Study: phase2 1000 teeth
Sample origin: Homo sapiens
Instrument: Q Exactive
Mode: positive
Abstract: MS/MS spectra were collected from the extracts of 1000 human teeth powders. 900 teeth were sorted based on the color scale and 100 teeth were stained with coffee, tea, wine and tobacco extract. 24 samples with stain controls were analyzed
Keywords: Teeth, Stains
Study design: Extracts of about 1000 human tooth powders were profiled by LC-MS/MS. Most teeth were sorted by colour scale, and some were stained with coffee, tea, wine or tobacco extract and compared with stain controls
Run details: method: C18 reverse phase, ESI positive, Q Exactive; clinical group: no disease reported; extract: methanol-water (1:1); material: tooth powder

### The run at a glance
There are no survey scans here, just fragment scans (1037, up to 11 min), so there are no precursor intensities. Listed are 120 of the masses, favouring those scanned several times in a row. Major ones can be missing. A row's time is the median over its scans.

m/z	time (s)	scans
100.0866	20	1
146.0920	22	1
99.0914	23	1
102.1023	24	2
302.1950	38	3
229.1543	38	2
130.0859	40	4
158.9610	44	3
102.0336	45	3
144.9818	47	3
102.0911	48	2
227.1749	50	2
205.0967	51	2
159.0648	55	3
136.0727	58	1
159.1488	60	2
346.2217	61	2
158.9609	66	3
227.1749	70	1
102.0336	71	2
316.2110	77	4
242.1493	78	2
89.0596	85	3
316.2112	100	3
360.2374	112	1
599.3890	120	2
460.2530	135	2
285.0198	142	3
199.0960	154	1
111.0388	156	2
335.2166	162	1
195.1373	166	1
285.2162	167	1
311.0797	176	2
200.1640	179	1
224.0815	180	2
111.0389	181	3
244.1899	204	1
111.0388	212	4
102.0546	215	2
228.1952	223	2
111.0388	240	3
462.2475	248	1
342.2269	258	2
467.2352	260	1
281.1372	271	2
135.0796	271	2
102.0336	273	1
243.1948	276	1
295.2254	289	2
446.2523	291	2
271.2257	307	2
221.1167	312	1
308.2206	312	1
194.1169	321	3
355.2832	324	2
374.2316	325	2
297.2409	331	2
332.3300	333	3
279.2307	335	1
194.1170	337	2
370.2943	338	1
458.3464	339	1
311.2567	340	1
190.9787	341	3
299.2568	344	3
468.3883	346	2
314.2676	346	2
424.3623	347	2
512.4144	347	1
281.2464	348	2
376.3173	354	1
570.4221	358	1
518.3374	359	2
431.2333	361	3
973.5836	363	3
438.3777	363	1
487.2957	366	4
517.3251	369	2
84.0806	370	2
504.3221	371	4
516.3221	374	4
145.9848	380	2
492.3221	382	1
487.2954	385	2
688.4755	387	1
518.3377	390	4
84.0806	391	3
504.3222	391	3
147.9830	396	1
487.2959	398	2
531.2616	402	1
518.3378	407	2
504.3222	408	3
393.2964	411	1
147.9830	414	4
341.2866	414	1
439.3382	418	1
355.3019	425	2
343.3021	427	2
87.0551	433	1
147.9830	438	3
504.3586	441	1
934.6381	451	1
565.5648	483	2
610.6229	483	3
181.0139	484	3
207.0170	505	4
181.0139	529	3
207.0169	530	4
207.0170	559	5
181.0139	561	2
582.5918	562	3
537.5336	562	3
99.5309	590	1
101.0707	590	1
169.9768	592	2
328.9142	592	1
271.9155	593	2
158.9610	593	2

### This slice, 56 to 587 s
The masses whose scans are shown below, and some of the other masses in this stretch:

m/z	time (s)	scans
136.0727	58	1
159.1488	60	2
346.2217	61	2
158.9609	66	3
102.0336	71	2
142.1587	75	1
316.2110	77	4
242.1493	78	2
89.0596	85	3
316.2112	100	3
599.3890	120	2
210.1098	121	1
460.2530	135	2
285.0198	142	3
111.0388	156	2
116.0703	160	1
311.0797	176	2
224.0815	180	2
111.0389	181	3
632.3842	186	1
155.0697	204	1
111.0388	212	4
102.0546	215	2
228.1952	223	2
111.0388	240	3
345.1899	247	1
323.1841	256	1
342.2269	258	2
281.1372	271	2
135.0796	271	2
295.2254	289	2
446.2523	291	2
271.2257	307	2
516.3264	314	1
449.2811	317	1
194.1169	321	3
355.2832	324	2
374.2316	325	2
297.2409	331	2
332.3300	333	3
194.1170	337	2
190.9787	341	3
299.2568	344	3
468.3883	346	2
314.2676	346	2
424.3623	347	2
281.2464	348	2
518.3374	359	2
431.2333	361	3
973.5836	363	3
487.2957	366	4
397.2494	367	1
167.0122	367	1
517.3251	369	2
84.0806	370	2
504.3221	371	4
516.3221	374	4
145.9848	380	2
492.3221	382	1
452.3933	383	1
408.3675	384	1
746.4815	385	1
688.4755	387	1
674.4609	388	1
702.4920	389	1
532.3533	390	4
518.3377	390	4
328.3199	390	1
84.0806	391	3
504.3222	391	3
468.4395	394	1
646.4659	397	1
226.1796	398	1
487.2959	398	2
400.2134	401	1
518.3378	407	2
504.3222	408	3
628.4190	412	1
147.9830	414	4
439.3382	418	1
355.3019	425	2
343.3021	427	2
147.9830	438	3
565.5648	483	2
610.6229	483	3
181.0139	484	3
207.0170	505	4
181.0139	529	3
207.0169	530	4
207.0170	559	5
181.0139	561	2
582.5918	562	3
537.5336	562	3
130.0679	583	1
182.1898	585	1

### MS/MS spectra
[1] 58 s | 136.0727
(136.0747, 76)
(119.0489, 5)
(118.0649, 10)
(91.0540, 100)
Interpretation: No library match. Formula: undetermined.

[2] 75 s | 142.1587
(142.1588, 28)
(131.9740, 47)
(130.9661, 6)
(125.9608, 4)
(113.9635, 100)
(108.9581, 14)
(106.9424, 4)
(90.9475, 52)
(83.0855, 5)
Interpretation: Reads as inorganic or metal-containing ion. Estimated probability 0.80.

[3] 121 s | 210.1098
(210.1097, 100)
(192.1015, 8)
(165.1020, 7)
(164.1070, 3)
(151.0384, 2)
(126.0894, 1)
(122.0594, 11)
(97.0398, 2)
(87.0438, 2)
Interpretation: Composition C9H17NNaO3+; not identified further. Another ion of the same compound would help confirm this.

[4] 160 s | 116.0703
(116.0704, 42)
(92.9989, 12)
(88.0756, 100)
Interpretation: Ion C5H10NO2+, likely [M+H]+ of C5H9NO2; structure open. Estimated probability 0.87.
Peak assignments: 116.0704 C5H10NO2+ precursor | 88.0756 C4H10NO+

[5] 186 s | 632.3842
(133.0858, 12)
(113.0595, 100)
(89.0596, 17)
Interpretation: [M+NH4]+ of C28H54O14; best candidate, uncertain: C=C(C)C(=O)OCCOCCOCCOCCOCCOCCOCCOCCOCCOCCOCCOCCO. Estimated probability 0.62.
Peak assignments: 133.0858 C6H13O3+ | 113.0595 C6H9O2+ | 89.0596 C4H9O2+
Possible structures for C28H54O14 [M+NH4]+ (probability): C=C(C)C(=O)OCCOCCOCCOCCOCCOCCOCCOCCOCCOCCOCCOCCO 0.62 | none of these 0.38

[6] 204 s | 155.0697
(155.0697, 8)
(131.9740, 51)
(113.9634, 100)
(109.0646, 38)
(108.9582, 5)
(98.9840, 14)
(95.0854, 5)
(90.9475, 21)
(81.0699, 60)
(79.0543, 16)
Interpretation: Composition C8H11O3+; not identified further. Much of the strong signal is not assigned to this ion.

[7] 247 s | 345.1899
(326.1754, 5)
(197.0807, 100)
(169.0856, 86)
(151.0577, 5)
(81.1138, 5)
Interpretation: Best ion formula, uncertain: C17H29O7+. Another ion of the same compound would help confirm this. Estimated probability 0.72.
Peak assignments: 197.0807 C10H13O4+ | 169.0856 C9H13O3+

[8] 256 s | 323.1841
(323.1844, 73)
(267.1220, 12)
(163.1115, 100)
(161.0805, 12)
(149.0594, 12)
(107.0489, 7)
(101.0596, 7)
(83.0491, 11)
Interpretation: Best ion formula, uncertain: C18H27O5+. Estimated probability 0.60.
Peak assignments: 323.1844 C18H27O5+ precursor | 267.1220 C14H19O5+ | 163.1115 C11H15O+ | 161.0805 C7H13O4+ | 149.0594 C9H9O2+ | 107.0489 C7H7O+ | 101.0596 C5H9O2+ | 83.0491 C5H7O+
Possible structures for C18H26O5 [M+H]+ (probability): CC(C)(C)c1cc(CCC(=O)OCC2(CO)COC2)ccc1O (in silico) 0.14 | none of these 0.86

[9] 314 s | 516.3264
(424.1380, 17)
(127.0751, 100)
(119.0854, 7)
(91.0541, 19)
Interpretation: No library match. Candidate ion formulas, none certain: C25H46N3O8+ 0.13. Low-mass fragments fit 127.0751 C7H11O2+, 119.0854 C9H11+, 91.0541 C7H7+.

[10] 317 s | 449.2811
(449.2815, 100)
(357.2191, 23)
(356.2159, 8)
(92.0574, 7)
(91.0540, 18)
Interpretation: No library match. Candidate ion formulas, none certain: C25H41N2O3S+ 0.36. Low-mass fragments fit 91.0540 C7H7+.

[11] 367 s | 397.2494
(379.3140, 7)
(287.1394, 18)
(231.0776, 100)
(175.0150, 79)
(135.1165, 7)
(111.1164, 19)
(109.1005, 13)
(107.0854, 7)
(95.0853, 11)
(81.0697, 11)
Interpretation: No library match. Candidate ion formulas, none certain: C22H38O4P+ 0.52. If right, neutral C22H37O4P, [M+H]+. Under C22H38O4P+: fragments: 287.1394 C14H24O4P+, 231.0776 C10H16O4P+, 175.0150 C6H8O4P+, 135.1165 C10H15+, 111.1164 C8H15+, 109.1005 C8H13+, 107.0854 C8H11+, 95.0853 C7H11+, 81.0697 C6H9+.

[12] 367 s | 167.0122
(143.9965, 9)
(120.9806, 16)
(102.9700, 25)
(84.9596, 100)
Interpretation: Reads as inorganic or metal-containing ion. Estimated probability 0.80.

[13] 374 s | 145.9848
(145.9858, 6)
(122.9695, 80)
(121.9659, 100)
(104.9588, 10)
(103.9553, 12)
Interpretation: Reads as inorganic or metal-containing ion. Estimated probability 0.80.

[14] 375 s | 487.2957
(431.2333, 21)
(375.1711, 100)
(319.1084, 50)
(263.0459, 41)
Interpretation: [M+H]+ of C29H43O4P; best candidate, uncertain: CC(C)(C)c1cc2c(c(C(C)(C)C)c1)OP(=O)(O)Oc1c(cc(C(C)(C)C)cc1C(C)(C)C)C2. Estimated probability 0.54. Class: Organic phosphoric acids and derivatives.
Peak assignments: 431.2333 C25H36O4P+ | 375.1711 C21H28O4P+ | 319.1084 C17H20O4P+ | 263.0459 C13H12O4P+
Possible structures for C29H43O4P [M+H]+ (probability): CC(C)(C)c1cc2c(c(C(C)(C)C)c1)OP(=O)(O)Oc1c(cc(C(C)(C)C)cc1C(C)(C)C)C2 0.54 | CC(C)(C)c1ccc2c(C(C)(C)C)c1Cc1c(C(C)(C)C)ccc(c1C(C)(C)C)OP(=O)(O)O2 0.04 | COP1(=O)Oc2c(cc(C(C)(C)C)cc2C(C)(C)C)-c2cc(C(C)(C)C)cc(C(C)(C)C)c2O1 0.04 | CC(C)(C)c1cc2c(c(C(C)(C)C)c1)Cc1c(cc(C(C)(C)C)cc1C(C)(C)C)OP(=O)(O)O2 0.04 | none of these 0.34

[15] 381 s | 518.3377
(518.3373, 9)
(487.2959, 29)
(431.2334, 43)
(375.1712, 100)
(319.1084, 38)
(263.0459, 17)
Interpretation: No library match. Candidate ion formulas, none certain: C30H49NO4P+ 0.38. Mass differences fit CH5N to 487.2959.

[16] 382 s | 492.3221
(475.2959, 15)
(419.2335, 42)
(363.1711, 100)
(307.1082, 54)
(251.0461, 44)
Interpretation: [M+NH4]+ of C28H43O4P; best candidate, uncertain: bis(2,4-ditert-butylphenyl) hydrogen phosphate, CC(C)(C)c1ccc(OP(=O)(O)Oc2ccc(C(C)(C)C)cc2C(C)(C)C)c(C(C)(C)C)c1. Estimated probability 0.64. Class: Organic phosphoric acids and derivatives.
Peak assignments: 475.2959 C28H44O4P+ | 419.2335 C24H36O4P+ | 363.1711 C20H28O4P+ | 307.1082 C16H20O4P+ | 251.0461 C12H12O4P+
Possible structures for C28H43O4P [M+NH4]+ (probability): bis(2,4-ditert-butylphenyl) hydrogen phosphate, CC(C)(C)c1ccc(OP(=O)(O)Oc2ccc(C(C)(C)C)cc2C(C)(C)C)c(C(C)(C)C)c1 0.64 | bis(2,6-ditert-butylphenyl) hydrogen phosphate, CC(C)(C)c1cccc(C(C)(C)C)c1OP(=O)(O)Oc1c(C(C)(C)C)cccc1C(C)(C)C 0.04 | bis(3,5-ditert-butylphenyl) hydrogen phosphate, CC(C)(C)c1cc(OP(=O)(O)Oc2cc(C(C)(C)C)cc(C(C)(C)C)c2)cc(C(C)(C)C)c1 0.03 | none of these 0.29

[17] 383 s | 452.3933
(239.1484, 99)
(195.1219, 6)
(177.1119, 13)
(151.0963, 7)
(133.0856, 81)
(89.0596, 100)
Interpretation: [M+NH4]+ of C24H50O6; probably CCCCCCCCCCCCCCOCCOCCOCCOCCOCCO or a near isomer. Estimated probability 0.75. Class: Organooxygen compounds.
Peak assignments: 239.1484 C10H23O6+ | 195.1219 C8H19O5+ | 151.0963 C6H15O4+

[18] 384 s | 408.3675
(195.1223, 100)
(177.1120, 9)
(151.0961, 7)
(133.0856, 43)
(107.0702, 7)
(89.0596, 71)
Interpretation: [M+NH4]+ of C22H46O5; a weak lead is 2-[2-[2-(2-tetradecoxyethoxy)ethoxy]ethoxy]ethanol, CCCCCCCCCCCCCCOCCOCCOCCOCCO or something close to it. Estimated probability 0.64. Class: Organooxygen compounds.
Peak assignments: 195.1223 C8H19O5+ | 151.0961 C6H15O4+ | 107.0702 C4H11O3+

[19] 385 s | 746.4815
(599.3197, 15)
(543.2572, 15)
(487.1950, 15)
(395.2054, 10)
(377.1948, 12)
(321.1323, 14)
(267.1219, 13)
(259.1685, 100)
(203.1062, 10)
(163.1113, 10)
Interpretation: Ion C42H68NO10+, likely [M+NH4]+ of C42H64O10; structure open. Estimated probability 0.87. Class: Benzene and substituted derivatives.
Peak assignments: 395.2054 C21H31O7+ | 377.1948 C21H29O6+ | 321.1323 C17H21O6+ | 267.1219 C14H19O5+ | 259.1685 C17H23O2+ | 203.1062 C13H15O2+ | 163.1113 C11H15O+
Possible structures for C42H64O10 [M+NH4]+ (probability): CC(C)(C)c1cc(CCC(=O)OCC(CO)(COC(=O)CCO)COC(=O)CCc2cc(C(C)(C)C)c(O)c(C(C)(C)C)c2)cc(C(C)(C)C)c1O (in silico) 0.06 | CC(C)(C)c1cc(CCC(=O)OCC(CO)(COCCC(=O)O)COC(=O)CCc2cc(C(C)(C)C)c(O)c(C(C)(C)C)c2)cc(C(C)(C)C)c1O (in silico) 0.06 | none of these 0.88

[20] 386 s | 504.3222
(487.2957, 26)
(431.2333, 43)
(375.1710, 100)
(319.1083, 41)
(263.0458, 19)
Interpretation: [M+NH4]+ of C29H43O4P; best candidate, uncertain: CC(C)(C)c1cc2c(c(C(C)(C)C)c1)OP(=O)(O)Oc1c(cc(C(C)(C)C)cc1C(C)(C)C)C2. Estimated probability 0.63.
Peak assignments: 487.2957 C29H44O4P+ | 431.2333 C25H36O4P+ | 375.1710 C21H28O4P+ | 319.1083 C17H20O4P+ | 263.0458 C13H12O4P+
Possible structures for C29H43O4P [M+NH4]+ (probability): CC(C)(C)c1cc2c(c(C(C)(C)C)c1)OP(=O)(O)Oc1c(cc(C(C)(C)C)cc1C(C)(C)C)C2 0.63 | none of these 0.37

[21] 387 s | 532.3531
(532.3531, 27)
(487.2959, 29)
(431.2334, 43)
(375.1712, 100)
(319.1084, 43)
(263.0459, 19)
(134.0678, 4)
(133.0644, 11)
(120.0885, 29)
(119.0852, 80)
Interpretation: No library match. Formula: undetermined. Mass differences fit C2H7N to 487.2959. Low-mass fragments fit 119.0852 C9H11+.

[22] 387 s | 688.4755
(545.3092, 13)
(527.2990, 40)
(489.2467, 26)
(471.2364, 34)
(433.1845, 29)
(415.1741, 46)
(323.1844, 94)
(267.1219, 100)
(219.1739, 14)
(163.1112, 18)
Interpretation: Ion C40H66NO8+, likely [M+NH4]+ of C40H62O8; structure open. Estimated probability 0.73. Class: Benzene and substituted derivatives.
Peak assignments: 545.3092 C31H45O8+ | 489.2467 C27H37O8+ | 433.1845 C23H29O8+ | 323.1844 C18H27O5+ | 267.1219 C14H19O5+ | 219.1739 C15H23O+ | 163.1112 C11H15O+

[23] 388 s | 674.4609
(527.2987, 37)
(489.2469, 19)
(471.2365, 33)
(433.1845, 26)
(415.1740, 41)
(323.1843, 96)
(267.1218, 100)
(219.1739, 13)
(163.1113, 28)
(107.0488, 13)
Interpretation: Likely CC(C)(C)c1cc(CCC(=O)OCC(CO)(CO)COC(=O)CCc2cc(C(C)(C)C)c(O)c(C(C)(C)C)c2)cc(C(C)(C)C)c1O (C39H60O8, [M+NH4]+). Estimated probability 0.77. Class: Benzene and substituted derivatives.
Peak assignments: 489.2469 C27H37O8+ | 433.1845 C23H29O8+ | 323.1843 C18H27O5+ | 267.1218 C14H19O5+ | 219.1739 C15H23O+ (*Cc1cc(C(C)(C)C)c(O)c(C(C)(C)C)c1) | 163.1113 C11H15O+ | 107.0488 C7H7O+ hydroxybenzyl
Possible structures for C39H60O8 [M+NH4]+ (probability): CC(C)(C)c1cc(CCC(=O)OCC(CO)(CO)COC(=O)CCc2cc(C(C)(C)C)c(O)c(C(C)(C)C)c2)cc(C(C)(C)C)c1O 0.77 | none of these 0.23

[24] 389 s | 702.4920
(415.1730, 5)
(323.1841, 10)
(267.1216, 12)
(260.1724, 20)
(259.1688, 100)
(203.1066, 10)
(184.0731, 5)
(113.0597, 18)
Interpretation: Ion C41H68NO8+, likely [M+NH4]+ of C41H64O8; structure open. A better scan would help confirm this. Estimated probability 0.75.
Peak assignments: 323.1841 C18H27O5+ | 267.1216 C14H19O5+ | 259.1688 C17H23O2+ | 203.1066 C13H15O2+ | 113.0597 C6H9O2+

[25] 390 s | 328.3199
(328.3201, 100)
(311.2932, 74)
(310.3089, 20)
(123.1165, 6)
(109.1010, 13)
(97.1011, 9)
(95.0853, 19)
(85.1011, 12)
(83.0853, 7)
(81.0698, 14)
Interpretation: [M+H]+ of C20H41NO2; probably NAE 18:0, CCCCCCCCCCCCCCCCCC(=O)NCCO or a near isomer. Estimated probability 0.82. Class: Organonitrogen compounds.
Peak assignments: 328.3201 C20H42NO2+ precursor | 311.2932 C20H39O2+ | 310.3089 C20H40NO+ | 123.1165 C9H15+ | 109.1010 C8H13+ | 97.1011 C7H13+ | 95.0853 C7H11+ | 85.1011 C6H13+ | 83.0853 C6H11+ | 81.0698 C6H9+

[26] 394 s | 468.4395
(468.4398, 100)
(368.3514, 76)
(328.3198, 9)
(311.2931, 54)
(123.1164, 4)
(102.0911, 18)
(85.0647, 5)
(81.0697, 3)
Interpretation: [M+H]+ of C29H57NO3; probably CCCCCCCCCCCCCCCCCC(=O)OCCN1C(C)(C)CC(O)CC1(C)C or a near isomer. Estimated probability 0.71. Class: Fatty Acyls.
Peak assignments: 468.4398 C29H58NO3+ precursor | 368.3514 C23H46NO2+ | 328.3198 C20H42NO2+ | 311.2931 C20H39O2+ | 123.1164 C9H15+ | 102.0911 C5H12NO+ | 85.0647 C5H9O+ | 81.0697 C6H9+

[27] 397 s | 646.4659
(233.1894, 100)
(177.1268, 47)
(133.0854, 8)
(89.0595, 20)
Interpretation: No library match. Candidate ion formulas, none certain: C38H64NO7+ 0.80. If right, neutral C38H63NO7, [M+H]+. Under C38H64NO7+: peaks explained: 233.1894 C16H25O+, 177.1268 C12H17O+.

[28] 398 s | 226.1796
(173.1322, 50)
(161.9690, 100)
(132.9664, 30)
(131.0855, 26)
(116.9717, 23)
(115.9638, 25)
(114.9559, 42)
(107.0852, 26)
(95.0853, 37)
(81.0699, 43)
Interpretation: Best ion formula, uncertain: C13H24NO2+. Estimated probability 0.88.
Peak assignments: 173.1322 C13H17+ | 131.0855 C10H11+ | 107.0852 C8H11+ | 95.0853 C7H11+ | 81.0699 C6H9+

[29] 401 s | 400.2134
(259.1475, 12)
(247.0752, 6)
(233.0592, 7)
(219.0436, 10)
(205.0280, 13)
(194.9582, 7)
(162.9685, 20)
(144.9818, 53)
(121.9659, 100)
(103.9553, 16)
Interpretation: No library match. Candidate ion formulas, none certain: C20H34NO5S+ 0.31.

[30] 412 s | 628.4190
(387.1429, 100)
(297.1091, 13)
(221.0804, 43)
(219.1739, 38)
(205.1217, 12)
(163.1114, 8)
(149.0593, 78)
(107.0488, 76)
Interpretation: Ion C37H58NO7+, likely [M+NH4]+ of C37H54O7; structure open. Estimated probability 0.74.
Peak assignments: 387.1429 C21H23O7+ | 221.0804 C12H13O4+ | 219.1739 C15H23O+ | 205.1217 C13H17O2+ | 163.1114 C11H15O+ | 149.0593 C9H9O2+ | 107.0488 C7H7O+
Possible structures for C37H54O7 [M+NH4]+ (probability): CC(C)(C)c1cc(CCC(=O)OCC(=O)COC(=O)CCc2cc(C(C)(C)C)c(O)c(C(C)(C)C)c2)cc(C(C)(C)C)c1O (in silico) 0.14 | CC(C)(C)c1cc(CCC(=O)OCCC(=O)OC(=O)CCc2cc(C(C)(C)C)c(O)c(C(C)(C)C)c2)cc(C(C)(C)C)c1O (in silico) 0.04 | none of these 0.82

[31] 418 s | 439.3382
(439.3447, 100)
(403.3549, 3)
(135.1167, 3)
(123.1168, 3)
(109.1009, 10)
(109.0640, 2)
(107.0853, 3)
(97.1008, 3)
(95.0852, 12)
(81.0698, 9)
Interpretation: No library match. Candidate ion formulas, none certain: C26H47O5+ 0.37; C30H47S+ 0.22. Low-mass fragments fit 135.1167 C10H15+, 123.1168 C9H15+, 109.1009 C8H13+, 107.0853 C8H11+, 97.1008 C7H13+, 95.0852 C7H11+, 81.0698 C6H9+.

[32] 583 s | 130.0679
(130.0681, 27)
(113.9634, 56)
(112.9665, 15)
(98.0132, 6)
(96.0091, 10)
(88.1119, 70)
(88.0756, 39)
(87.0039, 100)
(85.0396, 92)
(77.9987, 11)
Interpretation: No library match. Formula: undetermined.

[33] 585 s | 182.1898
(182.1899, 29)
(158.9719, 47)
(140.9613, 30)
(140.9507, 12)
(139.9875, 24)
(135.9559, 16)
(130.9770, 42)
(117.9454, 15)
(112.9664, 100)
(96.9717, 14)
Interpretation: Best ion formula, uncertain: C12H24N+. Much of the strong signal is not assigned to this ion.

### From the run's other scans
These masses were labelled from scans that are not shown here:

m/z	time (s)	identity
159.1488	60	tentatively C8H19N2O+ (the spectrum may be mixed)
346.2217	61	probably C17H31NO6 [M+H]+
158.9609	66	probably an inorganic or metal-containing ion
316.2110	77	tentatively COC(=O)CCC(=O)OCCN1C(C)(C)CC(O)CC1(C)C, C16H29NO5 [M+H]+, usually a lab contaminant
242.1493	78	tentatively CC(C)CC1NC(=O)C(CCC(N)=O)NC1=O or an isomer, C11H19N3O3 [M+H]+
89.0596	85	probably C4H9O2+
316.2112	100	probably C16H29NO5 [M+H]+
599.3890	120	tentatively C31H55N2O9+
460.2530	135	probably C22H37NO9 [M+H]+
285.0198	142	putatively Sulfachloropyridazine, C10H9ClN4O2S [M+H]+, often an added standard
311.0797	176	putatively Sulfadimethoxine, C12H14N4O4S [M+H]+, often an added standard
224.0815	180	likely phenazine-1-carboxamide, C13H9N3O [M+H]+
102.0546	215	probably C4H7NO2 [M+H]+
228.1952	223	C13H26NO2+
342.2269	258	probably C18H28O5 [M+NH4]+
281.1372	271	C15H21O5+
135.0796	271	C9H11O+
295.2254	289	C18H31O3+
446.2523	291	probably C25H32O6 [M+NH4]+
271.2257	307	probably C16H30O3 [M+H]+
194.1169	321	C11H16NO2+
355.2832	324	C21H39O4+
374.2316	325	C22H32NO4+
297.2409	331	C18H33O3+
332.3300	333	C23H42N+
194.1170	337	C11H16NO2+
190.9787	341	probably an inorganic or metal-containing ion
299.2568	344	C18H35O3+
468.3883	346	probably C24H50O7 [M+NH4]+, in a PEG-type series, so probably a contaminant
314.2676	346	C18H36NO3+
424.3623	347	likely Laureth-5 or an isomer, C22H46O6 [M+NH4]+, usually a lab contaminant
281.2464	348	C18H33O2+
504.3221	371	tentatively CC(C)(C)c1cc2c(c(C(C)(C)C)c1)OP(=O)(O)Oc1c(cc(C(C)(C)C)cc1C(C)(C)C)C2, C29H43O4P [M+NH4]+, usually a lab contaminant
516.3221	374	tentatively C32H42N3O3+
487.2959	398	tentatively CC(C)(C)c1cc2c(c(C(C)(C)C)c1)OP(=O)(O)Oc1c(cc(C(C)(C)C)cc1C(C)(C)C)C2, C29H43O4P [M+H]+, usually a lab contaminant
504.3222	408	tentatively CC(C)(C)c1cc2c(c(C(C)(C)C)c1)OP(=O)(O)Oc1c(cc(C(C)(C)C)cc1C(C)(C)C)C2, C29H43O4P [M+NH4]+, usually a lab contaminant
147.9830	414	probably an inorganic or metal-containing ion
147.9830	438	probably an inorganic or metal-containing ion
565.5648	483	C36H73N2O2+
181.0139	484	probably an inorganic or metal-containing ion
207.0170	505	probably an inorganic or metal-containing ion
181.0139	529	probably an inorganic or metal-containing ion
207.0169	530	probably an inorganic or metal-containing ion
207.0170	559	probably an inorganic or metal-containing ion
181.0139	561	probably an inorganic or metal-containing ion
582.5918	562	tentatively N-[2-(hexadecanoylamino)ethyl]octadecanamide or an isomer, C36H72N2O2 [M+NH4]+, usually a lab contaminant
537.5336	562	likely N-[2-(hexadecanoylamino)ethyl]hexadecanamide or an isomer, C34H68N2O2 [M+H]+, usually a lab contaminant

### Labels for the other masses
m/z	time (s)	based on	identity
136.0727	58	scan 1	unlabelled
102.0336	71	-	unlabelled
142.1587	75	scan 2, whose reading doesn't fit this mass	unlabelled
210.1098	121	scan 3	probably C9H17NNaO3+
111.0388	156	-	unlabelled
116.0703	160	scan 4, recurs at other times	probably C5H9NO2 [M+H]+ (perhaps background, or a peak's tail)
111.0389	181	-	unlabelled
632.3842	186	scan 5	tentatively C=C(C)C(=O)OCCOCCOCCOCCOCCOCCOCCOCCOCCOCCOCCOCCO, C28H54O14 [M+NH4]+, usually a lab contaminant
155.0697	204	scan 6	probably C8H11O3+ (the spectrum may be mixed)
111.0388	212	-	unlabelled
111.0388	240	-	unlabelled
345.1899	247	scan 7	tentatively C17H29O7+
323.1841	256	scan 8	tentatively C18H27O5+
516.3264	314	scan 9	unlabelled
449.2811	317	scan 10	unlabelled
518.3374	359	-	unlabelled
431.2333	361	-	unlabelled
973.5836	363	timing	probably [2M+H]+ of the molecule that gives 487.2957 (C29H43O4P), usually a lab contaminant
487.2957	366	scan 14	tentatively CC(C)(C)c1cc2c(c(C(C)(C)C)c1)OP(=O)(O)Oc1c(cc(C(C)(C)C)cc1C(C)(C)C)C2, C29H43O4P [M+H]+, usually a lab contaminant
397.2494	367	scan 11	unlabelled
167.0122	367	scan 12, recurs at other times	probably an inorganic or metal-containing ion (perhaps background, or a peak's tail)
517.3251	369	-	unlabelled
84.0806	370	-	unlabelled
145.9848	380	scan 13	probably an inorganic or metal-containing ion
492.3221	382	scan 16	tentatively bis(2,4-ditert-butylphenyl) hydrogen phosphate, C28H43O4P [M+NH4]+, usually a lab contaminant
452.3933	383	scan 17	likely CCCCCCCCCCCCCCOCCOCCOCCOCCOCCO or an isomer, C24H50O6 [M+NH4]+, usually a lab contaminant
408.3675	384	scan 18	tentatively 2-[2-[2-(2-tetradecoxyethoxy)ethoxy]ethoxy]ethanol or an isomer, C22H46O5 [M+NH4]+, usually a lab contaminant
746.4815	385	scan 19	probably C42H64O10 [M+NH4]+
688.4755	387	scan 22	probably C40H62O8 [M+NH4]+
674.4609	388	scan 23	likely CC(C)(C)c1cc(CCC(=O)OCC(CO)(CO)COC(=O)CCc2cc(C(C)(C)C)c(O)c(C(C)(C)C)c2)cc(C(C)(C)C)c1O, C39H60O8 [M+NH4]+, usually a lab contaminant
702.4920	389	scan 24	probably C41H64O8 [M+NH4]+
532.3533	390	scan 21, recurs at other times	unlabelled (perhaps background, or a peak's tail)
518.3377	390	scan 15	unlabelled
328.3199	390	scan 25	likely NAE 18:0 or an isomer, C20H41NO2 [M+H]+
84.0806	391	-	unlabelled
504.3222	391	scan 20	tentatively CC(C)(C)c1cc2c(c(C(C)(C)C)c1)OP(=O)(O)Oc1c(cc(C(C)(C)C)cc1C(C)(C)C)C2, C29H43O4P [M+NH4]+, usually a lab contaminant
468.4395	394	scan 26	likely CCCCCCCCCCCCCCCCCC(=O)OCCN1C(C)(C)CC(O)CC1(C)C or an isomer, C29H57NO3 [M+H]+, usually a lab contaminant
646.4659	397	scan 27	unlabelled
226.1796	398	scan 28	tentatively C13H24NO2+
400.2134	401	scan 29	unlabelled
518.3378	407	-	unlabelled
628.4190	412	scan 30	probably C37H54O7 [M+NH4]+
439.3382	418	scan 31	unlabelled
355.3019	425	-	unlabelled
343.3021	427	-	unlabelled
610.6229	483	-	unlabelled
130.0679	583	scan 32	unlabelled
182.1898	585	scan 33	tentatively C12H24N+ (the spectrum may be mixed)

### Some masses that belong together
- At 366 s, 2 masses probably come from one molecule, tentatively CC(C)(C)c1cc2c(c(C(C)(C)C)c1)OP(=O)(O)Oc1c(cc(C(C)(C)C)cc1C(C)(C)C)C2 (C29H43O4P), usually a lab contaminant: 487.2957 [M+H]+ and 973.5836 [2M+H]+.